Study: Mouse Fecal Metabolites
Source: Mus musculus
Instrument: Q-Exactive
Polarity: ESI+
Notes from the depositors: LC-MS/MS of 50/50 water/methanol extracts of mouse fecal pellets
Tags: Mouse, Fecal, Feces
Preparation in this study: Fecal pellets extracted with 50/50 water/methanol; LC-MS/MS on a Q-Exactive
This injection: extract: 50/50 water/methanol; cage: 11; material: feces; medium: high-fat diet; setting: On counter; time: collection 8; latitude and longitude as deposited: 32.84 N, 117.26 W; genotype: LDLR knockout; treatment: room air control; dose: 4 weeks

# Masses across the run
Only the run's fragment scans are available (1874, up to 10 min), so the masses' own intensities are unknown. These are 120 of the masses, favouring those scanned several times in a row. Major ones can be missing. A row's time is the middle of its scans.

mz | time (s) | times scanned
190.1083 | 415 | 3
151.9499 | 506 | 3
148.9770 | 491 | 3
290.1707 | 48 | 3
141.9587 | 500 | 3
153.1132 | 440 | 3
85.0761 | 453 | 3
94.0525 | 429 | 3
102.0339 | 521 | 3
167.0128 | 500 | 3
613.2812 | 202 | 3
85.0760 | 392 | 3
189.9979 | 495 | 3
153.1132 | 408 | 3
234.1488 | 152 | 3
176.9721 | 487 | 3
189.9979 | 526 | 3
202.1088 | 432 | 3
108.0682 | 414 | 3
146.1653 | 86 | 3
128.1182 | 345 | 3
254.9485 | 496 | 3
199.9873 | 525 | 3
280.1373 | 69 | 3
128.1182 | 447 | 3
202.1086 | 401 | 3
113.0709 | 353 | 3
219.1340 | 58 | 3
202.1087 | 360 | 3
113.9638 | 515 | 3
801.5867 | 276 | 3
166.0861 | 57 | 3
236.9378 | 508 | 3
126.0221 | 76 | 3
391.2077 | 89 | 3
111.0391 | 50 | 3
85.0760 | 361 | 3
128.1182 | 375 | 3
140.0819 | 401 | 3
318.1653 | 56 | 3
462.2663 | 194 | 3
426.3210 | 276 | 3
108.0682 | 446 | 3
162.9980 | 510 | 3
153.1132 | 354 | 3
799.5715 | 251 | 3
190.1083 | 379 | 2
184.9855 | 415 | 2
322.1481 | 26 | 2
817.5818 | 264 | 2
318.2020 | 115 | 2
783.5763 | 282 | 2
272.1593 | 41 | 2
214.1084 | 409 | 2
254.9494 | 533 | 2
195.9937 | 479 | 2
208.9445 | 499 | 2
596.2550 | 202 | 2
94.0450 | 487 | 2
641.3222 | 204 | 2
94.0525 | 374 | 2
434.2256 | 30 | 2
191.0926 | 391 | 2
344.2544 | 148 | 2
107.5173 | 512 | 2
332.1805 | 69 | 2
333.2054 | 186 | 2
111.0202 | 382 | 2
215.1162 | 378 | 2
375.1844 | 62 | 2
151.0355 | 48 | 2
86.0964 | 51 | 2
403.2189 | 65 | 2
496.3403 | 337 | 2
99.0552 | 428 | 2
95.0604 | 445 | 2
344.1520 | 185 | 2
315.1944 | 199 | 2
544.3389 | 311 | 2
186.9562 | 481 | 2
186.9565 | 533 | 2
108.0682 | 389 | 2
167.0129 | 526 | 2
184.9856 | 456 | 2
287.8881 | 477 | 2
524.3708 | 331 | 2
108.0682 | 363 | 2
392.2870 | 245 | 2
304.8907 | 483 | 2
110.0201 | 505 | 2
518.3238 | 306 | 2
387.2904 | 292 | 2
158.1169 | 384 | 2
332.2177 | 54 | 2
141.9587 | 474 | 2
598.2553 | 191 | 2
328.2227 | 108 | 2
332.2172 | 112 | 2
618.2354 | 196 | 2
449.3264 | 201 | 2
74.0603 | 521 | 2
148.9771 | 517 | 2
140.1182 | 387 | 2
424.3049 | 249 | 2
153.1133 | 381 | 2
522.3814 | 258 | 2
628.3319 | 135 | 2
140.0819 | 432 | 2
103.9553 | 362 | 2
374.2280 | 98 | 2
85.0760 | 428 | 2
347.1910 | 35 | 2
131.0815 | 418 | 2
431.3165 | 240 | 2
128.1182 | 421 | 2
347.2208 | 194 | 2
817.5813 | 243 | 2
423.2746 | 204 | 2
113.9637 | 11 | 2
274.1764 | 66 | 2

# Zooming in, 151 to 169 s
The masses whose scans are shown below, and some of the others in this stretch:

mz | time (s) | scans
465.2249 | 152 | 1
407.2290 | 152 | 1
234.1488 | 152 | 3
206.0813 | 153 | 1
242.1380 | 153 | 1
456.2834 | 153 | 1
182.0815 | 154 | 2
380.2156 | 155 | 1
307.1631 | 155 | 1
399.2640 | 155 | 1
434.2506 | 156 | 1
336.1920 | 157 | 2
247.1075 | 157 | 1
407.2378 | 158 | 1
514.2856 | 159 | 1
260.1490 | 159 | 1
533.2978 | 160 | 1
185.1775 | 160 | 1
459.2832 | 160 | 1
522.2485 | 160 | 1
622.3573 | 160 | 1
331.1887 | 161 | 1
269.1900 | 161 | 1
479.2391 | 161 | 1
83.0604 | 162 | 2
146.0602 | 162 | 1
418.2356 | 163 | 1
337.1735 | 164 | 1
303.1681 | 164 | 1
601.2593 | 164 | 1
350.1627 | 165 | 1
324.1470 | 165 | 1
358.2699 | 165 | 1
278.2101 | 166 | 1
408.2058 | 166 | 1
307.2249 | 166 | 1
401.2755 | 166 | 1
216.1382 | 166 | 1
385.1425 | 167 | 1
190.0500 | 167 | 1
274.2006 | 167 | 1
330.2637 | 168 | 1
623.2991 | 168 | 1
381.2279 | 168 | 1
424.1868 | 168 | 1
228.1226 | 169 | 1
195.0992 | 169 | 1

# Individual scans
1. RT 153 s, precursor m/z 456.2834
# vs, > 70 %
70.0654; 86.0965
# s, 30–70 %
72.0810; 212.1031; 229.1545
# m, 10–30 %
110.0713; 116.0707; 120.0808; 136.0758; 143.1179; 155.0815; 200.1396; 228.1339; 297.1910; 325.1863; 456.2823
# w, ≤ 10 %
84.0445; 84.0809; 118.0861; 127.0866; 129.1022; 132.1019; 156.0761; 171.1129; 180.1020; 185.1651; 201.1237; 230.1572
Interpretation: Ion C21H38N5O6+, likely [M+H]+ of C21H37N5O6; structure open. (p = 0.79).
Peaks:
70.0654 C4H8N+
72.0810 C4H10N+
84.0445 C4H6NO+
84.0809 C5H10N+
86.0965 C5H12N+
110.0713 C5H8N3+
116.0707 C5H10NO2+
118.0861 C5H12NO2+
120.0808 C8H10N+
127.0866 C6H11N2O+
129.1022 C6H13N2O+
132.1019 C6H14NO2+
136.0758 C8H10NO+
143.1179 C7H15N2O+
155.0815 C7H11N2O2+
156.0761 C6H10N3O2+
171.1129 C8H15N2O2+
180.1020 C10H14NO2+
185.1651 C10H21N2O+
200.1396 C9H18N3O2+
201.1237 C9H17N2O3+
212.1031 C9H14N3O3+
228.1339 C10H18N3O3+
229.1545 C11H21N2O3+
297.1910 C14H25N4O3+
325.1863 C15H25N4O4+
456.2823 C21H38N5O6+ (precursor)

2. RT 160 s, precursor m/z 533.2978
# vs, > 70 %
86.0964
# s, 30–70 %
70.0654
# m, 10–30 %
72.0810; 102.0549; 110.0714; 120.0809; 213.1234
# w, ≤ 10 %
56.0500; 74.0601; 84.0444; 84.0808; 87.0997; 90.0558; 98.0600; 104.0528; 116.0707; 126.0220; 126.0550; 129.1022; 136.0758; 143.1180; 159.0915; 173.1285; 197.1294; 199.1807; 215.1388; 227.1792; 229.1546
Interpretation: Ion formula probably C26H46NO8S+. The selected precursor is its M+1 isotope peak. (p = 0.53)

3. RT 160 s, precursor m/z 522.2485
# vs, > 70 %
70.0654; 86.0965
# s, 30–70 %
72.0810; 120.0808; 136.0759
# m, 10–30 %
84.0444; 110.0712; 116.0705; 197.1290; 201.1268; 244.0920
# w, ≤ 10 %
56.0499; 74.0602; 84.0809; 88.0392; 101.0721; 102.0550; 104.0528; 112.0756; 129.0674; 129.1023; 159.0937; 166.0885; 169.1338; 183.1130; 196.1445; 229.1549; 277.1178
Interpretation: Small ions: 120.0808 C8H10N+, 116.0705 C5H10NO2+, 102.0550 C4H8NO2+, 101.0721 C4H9N2O+, 88.0392 C3H6NO2+, 86.0965 C5H12N+, 84.0809 C5H10N+, 84.0444 C4H6NO+, 74.0602 C3H8NO+, 72.0810 C4H10N+, 70.0654 C4H8N+, 56.0499 C3H6N+. Possible markers: 120.0808 (phenylalanine immonium), 86.0965 (leucine or isoleucine immonium), 70.0654 (proline immonium).

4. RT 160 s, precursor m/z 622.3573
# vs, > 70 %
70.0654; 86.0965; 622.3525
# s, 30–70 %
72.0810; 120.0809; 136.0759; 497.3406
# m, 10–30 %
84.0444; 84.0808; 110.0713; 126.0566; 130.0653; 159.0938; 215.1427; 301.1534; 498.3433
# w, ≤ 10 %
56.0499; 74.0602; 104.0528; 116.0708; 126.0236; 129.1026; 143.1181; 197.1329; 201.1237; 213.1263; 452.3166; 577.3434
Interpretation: Small ions: 130.0653 C9H8N+, 120.0809 C8H10N+, 116.0708 C5H10NO2+, 86.0965 C5H12N+, 84.0808 C5H10N+, 84.0444 C4H6NO+, 74.0602 C3H8NO+, 72.0810 C4H10N+, 70.0654 C4H8N+, 56.0499 C3H6N+. Possible markers: 120.0809 (phenylalanine immonium), 86.0965 (leucine or isoleucine immonium), 70.0654 (proline immonium).

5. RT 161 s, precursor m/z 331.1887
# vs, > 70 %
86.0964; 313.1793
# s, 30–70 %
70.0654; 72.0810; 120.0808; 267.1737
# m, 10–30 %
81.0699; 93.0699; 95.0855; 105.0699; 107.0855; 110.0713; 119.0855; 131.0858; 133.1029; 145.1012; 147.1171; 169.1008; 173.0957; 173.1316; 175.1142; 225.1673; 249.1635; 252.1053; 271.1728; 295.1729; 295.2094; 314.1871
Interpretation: Losses from the precursor: H2O to 313.1793, CH2O2 + H2O to 267.1737. Small ions: 147.1171 C11H15+, 145.1012 C11H13+, 131.0858 C10H11+, 120.0808 C8H10N+, 119.0855 C9H11+, 107.0855 C8H11+, 105.0699 C8H9+, 95.0855 C7H11+, 93.0699 C7H9+, 86.0964 C5H12N+, 81.0699 C6H9+, 72.0810 C4H10N+, 70.0654 C4H8N+. Possible markers: 120.0808 (phenylalanine immonium), 86.0964 (leucine or isoleucine immonium), 70.0654 (proline immonium).

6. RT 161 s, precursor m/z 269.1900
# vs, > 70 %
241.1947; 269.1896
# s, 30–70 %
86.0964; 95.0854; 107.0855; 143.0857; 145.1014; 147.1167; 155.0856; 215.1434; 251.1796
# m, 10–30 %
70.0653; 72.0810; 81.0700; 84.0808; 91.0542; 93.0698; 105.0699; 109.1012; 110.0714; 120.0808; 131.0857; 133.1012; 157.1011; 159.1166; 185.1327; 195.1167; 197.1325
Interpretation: Losses from the precursor: H2O to 251.1796, CO to 241.1947. Small ions: 159.1166 C12H15+, 157.1011 C12H13+, 155.0856 C12H11+, 147.1167 C11H15+, 145.1014 C11H13+, 143.0857 C11H11+, 133.1012 C10H13+, 131.0857 C10H11+, 109.1012 C8H13+, 107.0855 C8H11+, 105.0699 C8H9+, 95.0854 C7H11+, 93.0698 C7H9+, 91.0542 C7H7+, 81.0700 C6H9+. Possible markers: 91.0542 (benzyl or tropylium).

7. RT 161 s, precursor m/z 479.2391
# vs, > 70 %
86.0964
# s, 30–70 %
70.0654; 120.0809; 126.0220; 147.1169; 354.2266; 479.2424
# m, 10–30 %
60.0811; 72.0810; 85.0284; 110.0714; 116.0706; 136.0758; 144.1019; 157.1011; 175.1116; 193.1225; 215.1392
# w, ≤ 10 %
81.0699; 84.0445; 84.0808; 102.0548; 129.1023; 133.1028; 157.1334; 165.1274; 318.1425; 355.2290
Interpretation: Small ions: 157.1011 C12H13+, 147.1169 C11H15+, 120.0809 C8H10N+, 116.0706 C5H10NO2+, 102.0548 C4H8NO2+, 86.0964 C5H12N+, 85.0284 C4H5O2+, 84.0808 C5H10N+, 84.0445 C4H6NO+, 81.0699 C6H9+, 72.0810 C4H10N+, 70.0654 C4H8N+, 60.0811 C3H10N+. Possible markers: 120.0809 (phenylalanine immonium), 86.0964 (leucine or isoleucine immonium), 85.0284 (the acylcarnitine marker). Formula candidates: C24H35N2O8+, score 0.12.

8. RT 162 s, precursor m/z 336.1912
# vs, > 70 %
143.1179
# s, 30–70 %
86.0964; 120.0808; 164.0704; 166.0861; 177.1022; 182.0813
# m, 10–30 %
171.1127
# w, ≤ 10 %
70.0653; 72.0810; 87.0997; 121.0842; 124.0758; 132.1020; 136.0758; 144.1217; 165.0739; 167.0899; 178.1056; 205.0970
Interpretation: [M+H]+ of C17H25N3O4; a weak lead is Gly-Leu-Phe, CC(C)CC(NC(=O)CN)C(=O)NC(Cc1ccccc1)C(=O)O or something close to it. (p = 0.51).
Peaks:
70.0653 C4H8N+
86.0964 C5H12N+
120.0808 C8H10N+
124.0758 C7H10NO+
132.1020 C6H14NO2+
136.0758 C8H10NO+
143.1179 C7H15N2O+
164.0704 C9H10NO2+
166.0861 C9H12NO2+
171.1127 C8H15N2O2+
177.1022 C10H13N2O+
182.0813 C9H12NO3+
205.0970 C11H13N2O2+
Possible structures for C17H25N3O4 [M+H]+ (probability):
Gly-Leu-Phe, CC(C)CC(NC(=O)CN)C(=O)NC(Cc1ccccc1)C(=O)O (0.14)
Leu-Gly-Phe, CC(C)CC(N)C(=O)NCC(=O)NC(Cc1ccccc1)C(=O)O (0.04)
Gly-Ile-Phe, CCC(C)C(NC(=O)CN)C(=O)NC(Cc1ccccc1)C(=O)O (0.04)
not listed (0.78)

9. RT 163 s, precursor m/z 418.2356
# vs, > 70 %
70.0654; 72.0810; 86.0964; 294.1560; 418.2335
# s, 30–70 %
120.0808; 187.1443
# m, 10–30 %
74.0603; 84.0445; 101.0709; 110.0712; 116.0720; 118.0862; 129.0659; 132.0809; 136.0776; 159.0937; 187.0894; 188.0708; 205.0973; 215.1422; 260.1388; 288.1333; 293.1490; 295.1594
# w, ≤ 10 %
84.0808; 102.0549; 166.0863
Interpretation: Small ions: 132.0809 C9H10N+, 120.0808 C8H10N+, 118.0862 C5H12NO2+, 102.0549 C4H8NO2+, 101.0709 C4H9N2O+, 86.0964 C5H12N+, 84.0808 C5H10N+, 84.0445 C4H6NO+, 74.0603 C3H8NO+, 72.0810 C4H10N+, 70.0654 C4H8N+. Possible markers: 120.0808 (phenylalanine immonium), 86.0964 (leucine or isoleucine immonium), 70.0654 (proline immonium).

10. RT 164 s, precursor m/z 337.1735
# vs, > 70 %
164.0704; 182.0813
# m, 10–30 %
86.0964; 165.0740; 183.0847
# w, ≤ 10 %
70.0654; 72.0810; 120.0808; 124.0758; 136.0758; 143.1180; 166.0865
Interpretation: Ion C17H25N2O5+, likely [M+H]+ of C17H24N2O5; structure open. This scan alone may not settle the call. (p = 0.76).
Peaks:
70.0654 C4H8N+
86.0964 C5H12N+
120.0808 C8H10N+
124.0758 C7H10NO+
136.0758 C8H10NO+
143.1180 C7H15N2O+
164.0704 C9H10NO2+
182.0813 C9H12NO3+

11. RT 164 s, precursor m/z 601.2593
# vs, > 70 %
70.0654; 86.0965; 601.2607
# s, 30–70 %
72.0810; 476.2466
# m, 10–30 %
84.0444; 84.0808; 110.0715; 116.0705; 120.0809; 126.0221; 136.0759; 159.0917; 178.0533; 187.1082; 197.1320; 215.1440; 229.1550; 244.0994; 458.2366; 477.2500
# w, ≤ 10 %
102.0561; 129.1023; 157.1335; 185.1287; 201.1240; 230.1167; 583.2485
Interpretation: Small ions: 120.0809 C8H10N+, 116.0705 C5H10NO2+, 102.0561 C4H8NO2+, 86.0965 C5H12N+, 84.0808 C5H10N+, 84.0444 C4H6NO+, 72.0810 C4H10N+, 70.0654 C4H8N+. Possible markers: 120.0809 (phenylalanine immonium), 86.0965 (leucine or isoleucine immonium), 70.0654 (proline immonium). Formula candidates: C27H41N2O13+, score 0.18.

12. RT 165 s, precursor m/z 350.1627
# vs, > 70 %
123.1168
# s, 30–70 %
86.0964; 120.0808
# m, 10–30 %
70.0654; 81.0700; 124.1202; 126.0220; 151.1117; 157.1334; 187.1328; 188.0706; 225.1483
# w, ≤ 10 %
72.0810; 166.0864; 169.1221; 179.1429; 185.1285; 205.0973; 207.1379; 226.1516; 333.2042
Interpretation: Small ions: 123.1168 C9H15+, 120.0808 C8H10N+, 86.0964 C5H12N+, 81.0700 C6H9+, 72.0810 C4H10N+, 70.0654 C4H8N+. Possible markers: 120.0808 (phenylalanine immonium), 86.0964 (leucine or isoleucine immonium). Formula candidates: C17H25N3O3P+, score 0.46.

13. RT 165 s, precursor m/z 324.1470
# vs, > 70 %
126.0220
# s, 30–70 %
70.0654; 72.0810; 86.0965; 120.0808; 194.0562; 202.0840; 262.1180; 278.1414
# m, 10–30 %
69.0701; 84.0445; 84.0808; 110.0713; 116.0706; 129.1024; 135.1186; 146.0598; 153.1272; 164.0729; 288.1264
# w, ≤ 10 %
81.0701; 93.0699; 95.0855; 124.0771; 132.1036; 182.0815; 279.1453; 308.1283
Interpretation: Ion C13H26NO6S+, likely [M+H]+ of C13H25NO6S; structure open. This scan alone may not settle the call. (p = 0.76).
Peaks:
69.0701 C5H9+
70.0654 C4H8N+
72.0810 C4H10N+
81.0701 C6H9+
84.0445 C4H6NO+
84.0808 C5H10N+
86.0965 C5H12N+
93.0699 C7H9+
95.0855 C7H11+
116.0706 C5H10NO2+
120.0808 C8H10N+
126.0220 C2H8NO3S+
146.0598 C9H8NO+
153.1272 C10H17O+
164.0729 C6H14NO2S+
278.1414 C12H24NO4S+ (loss of CH2O2)
288.1264 C13H22NO4S+ (loss of 2 H2O)
Possible structures for C13H25NO6S [M+H]+ (probability):
O=C(O)CCCCCCCCCC(=O)NCCS(=O)(=O)O (in silico) (0.10)
not listed (0.90)

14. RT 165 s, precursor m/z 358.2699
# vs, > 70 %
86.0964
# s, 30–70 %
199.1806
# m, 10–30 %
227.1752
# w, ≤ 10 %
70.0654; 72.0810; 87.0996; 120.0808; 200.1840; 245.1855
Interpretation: Ion C18H36N3O4+, likely [M+H]+ of C18H35N3O4; structure open. (p = 0.99).
Peaks:
70.0654 C4H8N+
86.0964 C5H12N+
199.1806 C11H23N2O+
227.1752 C12H23N2O2+
245.1855 C12H25N2O3+
Possible structures for C18H35N3O4 [M+H]+ (probability):
Leu-leu-leu, CC(C)CC(N)C(=O)NC(CC(C)C)C(=O)NC(CC(C)C)C(=O)O (0.15)
Ile-Ile-Ile, CCC(C)C(N)C(=O)NC(C(=O)NC(C(=O)O)C(C)CC)C(C)CC (0.04)
not listed (0.81)

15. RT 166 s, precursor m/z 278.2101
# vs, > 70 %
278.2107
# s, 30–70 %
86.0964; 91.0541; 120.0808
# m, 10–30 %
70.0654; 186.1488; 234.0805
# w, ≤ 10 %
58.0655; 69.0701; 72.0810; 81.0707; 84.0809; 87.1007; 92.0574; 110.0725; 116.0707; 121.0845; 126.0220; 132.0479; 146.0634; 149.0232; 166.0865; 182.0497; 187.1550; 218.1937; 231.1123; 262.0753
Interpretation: Ion C17H28NO2+, likely [M]+ of C17H28NO2; structure open. (p = 0.84).
Peaks:
58.0655 C3H8N+
69.0701 C5H9+
70.0654 C4H8N+
72.0810 C4H10N+
81.0707 C6H9+
84.0809 C5H10N+
86.0964 C5H12N+
91.0541 C7H7+
116.0707 C5H10NO2+
120.0808 C8H10N+
166.0865 C9H12NO2+
186.1488 C10H20NO2+ (loss of C7H8)
278.2107 C17H28NO2+ (precursor)
Possible structures for C17H28NO2 [M]+ (probability):
C[N+](C)(CCCCCCCC(=O)O)Cc1ccccc1 (in silico) (0.17)
not listed (0.83)

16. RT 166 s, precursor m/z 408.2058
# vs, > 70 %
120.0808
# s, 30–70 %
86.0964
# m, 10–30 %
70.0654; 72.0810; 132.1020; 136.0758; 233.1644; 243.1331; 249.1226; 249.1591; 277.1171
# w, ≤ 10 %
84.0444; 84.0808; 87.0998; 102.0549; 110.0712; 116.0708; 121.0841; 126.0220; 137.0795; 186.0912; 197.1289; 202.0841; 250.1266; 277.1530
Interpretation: Small ions: 120.0808 C8H10N+, 116.0708 C5H10NO2+, 102.0549 C4H8NO2+, 86.0964 C5H12N+, 84.0444 C4H6NO+, 72.0810 C4H10N+, 70.0654 C4H8N+. Possible markers: 120.0808 (phenylalanine immonium), 86.0964 (leucine or isoleucine immonium), 70.0654 (proline immonium).

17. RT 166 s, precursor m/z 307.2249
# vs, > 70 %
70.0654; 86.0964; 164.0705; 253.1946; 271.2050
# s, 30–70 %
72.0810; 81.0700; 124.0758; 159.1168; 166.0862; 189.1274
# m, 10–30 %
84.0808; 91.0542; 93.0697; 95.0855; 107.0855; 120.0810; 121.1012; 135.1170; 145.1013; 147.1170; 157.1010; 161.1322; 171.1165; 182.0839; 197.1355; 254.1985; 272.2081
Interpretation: Losses from the precursor: 2 H2O to 271.2050, 3 H2O to 253.1946. Small ions: 161.1322 C12H17+, 159.1168 C12H15+, 147.1170 C11H15+, 145.1013 C11H13+, 135.1170 C10H15+, 121.1012 C9H13+, 107.0855 C8H11+, 95.0855 C7H11+, 93.0697 C7H9+, 91.0542 C7H7+, 86.0964 C5H12N+, 84.0808 C5H10N+, 81.0700 C6H9+, 72.0810 C4H10N+, 70.0654 C4H8N+. Possible markers: 91.0542 (benzyl or tropylium), 86.0964 (leucine or isoleucine immonium), 84.0808 (lysine or pipecolate immonium).

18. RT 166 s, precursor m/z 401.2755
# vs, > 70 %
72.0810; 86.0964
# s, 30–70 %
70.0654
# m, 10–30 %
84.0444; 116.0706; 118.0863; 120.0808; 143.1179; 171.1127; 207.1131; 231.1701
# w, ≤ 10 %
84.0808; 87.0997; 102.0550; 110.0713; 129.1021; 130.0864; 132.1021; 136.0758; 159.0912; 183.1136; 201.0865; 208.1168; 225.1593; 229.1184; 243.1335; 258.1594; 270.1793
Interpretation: [M+H]+ of C19H36N4O5; a weak lead is CCC(C)C(NC(=O)C(NC(=O)C(C)NC(=O)C(N)C(C)C)C(C)C)C(=O)O or something close to it. (p = 0.51).
Peaks:
70.0654 C4H8N+
72.0810 C4H10N+
84.0444 C4H6NO+
84.0808 C5H10N+
86.0964 C5H12N+
102.0550 C4H8NO2+
110.0713 C5H8N3+
116.0706 C5H10NO2+
118.0863 C5H12NO2+
120.0808 C8H10N+
129.1021 C6H13N2O+
130.0864 C6H12NO2+
132.1021 C6H14NO2+
136.0758 C8H10NO+
143.1179 C7H15N2O+
159.0912 C10H11N2+
171.1127 C8H15N2O2+
183.1136 C9H15N2O2+
201.0865 C8H13N2O4+
207.1131 C11H15N2O2+
225.1593 C12H21N2O2+
229.1184 C10H17N2O4+
231.1701 C11H23N2O3+
243.1335 C11H19N2O4+
270.1793 C13H24N3O3+

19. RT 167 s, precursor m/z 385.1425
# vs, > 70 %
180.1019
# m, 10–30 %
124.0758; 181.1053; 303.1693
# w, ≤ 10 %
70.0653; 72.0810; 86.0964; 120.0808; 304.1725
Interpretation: Formula candidates: C17H25N2O6S+, score 0.25.

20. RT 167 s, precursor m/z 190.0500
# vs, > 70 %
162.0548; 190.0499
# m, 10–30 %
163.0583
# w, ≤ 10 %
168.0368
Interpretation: [M+H]+ of C10H7NO3; best candidate, uncertain: Kynurenic acid, O=C(O)c1cc(=O)c2ccccc2[nH]1. (p = 0.55). Likely class: Quinolines and derivatives.
Peaks:
162.0548 C9H8NO2+ (loss of CO)
190.0499 C10H8NO3+ (precursor)
Possible structures for C10H7NO3 [M+H]+ (probability):
Kynurenic acid, O=C(O)c1cc(=O)c2ccccc2[nH]1 (0.55)
8-hydroxy-2-quinolinecarboxylic acid, O=C(O)c1ccc2cccc(O)c2n1 (0.05)
not listed (0.40)

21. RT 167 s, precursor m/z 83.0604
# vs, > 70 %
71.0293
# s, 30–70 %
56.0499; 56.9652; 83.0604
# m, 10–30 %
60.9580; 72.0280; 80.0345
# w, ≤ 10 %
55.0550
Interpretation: The ion is C4H7N2+. This scan alone may not settle the call. Some main peaks are unassigned, so the spectrum may be mixed.

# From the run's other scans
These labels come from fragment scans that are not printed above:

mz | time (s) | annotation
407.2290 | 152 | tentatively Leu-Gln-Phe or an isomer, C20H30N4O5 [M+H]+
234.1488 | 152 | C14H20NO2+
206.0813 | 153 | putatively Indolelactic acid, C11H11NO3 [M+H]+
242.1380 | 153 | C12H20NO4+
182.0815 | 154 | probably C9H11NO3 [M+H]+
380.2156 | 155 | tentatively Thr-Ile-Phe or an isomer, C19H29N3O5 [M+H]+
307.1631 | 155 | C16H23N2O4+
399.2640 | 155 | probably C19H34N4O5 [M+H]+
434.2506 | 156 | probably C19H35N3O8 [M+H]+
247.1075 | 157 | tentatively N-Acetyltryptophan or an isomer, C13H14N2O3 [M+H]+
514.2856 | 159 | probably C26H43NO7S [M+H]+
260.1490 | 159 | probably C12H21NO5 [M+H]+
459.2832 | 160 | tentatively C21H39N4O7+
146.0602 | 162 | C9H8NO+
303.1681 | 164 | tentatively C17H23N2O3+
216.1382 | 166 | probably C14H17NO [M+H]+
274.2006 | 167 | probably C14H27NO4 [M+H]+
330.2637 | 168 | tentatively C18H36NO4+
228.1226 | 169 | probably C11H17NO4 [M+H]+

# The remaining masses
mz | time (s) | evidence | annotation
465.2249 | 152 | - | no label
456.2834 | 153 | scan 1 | probably C21H37N5O6 [M+H]+
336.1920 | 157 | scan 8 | tentatively Gly-Leu-Phe or an isomer, C17H25N3O4 [M+H]+
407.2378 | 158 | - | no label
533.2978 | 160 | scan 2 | perhaps an isotope peak of C26H46NO8S+
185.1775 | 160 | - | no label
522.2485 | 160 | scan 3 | no label
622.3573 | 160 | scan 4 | no label
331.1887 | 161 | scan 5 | no label
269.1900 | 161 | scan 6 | no label
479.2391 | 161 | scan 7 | no label
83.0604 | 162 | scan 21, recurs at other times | probably C4H7N2+ (the spectrum may be mixed) (perhaps background, or a peak's tail)
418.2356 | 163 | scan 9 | no label
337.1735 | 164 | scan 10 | probably C17H24N2O5 [M+H]+
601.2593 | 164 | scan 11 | no label
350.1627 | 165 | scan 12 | no label
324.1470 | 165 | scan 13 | probably C13H25NO6S [M+H]+
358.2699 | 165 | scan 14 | probably C18H35N3O4 [M+H]+
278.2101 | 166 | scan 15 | probably C17H28NO2 [M]+
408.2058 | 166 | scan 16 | no label
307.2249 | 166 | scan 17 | no label
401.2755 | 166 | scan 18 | tentatively CCC(C)C(NC(=O)C(NC(=O)C(C)NC(=O)C(N)C(C)C)C(C)C)C(=O)O or an isomer, C19H36N4O5 [M+H]+
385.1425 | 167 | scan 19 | no label
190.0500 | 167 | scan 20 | tentatively Kynurenic acid, C10H7NO3 [M+H]+
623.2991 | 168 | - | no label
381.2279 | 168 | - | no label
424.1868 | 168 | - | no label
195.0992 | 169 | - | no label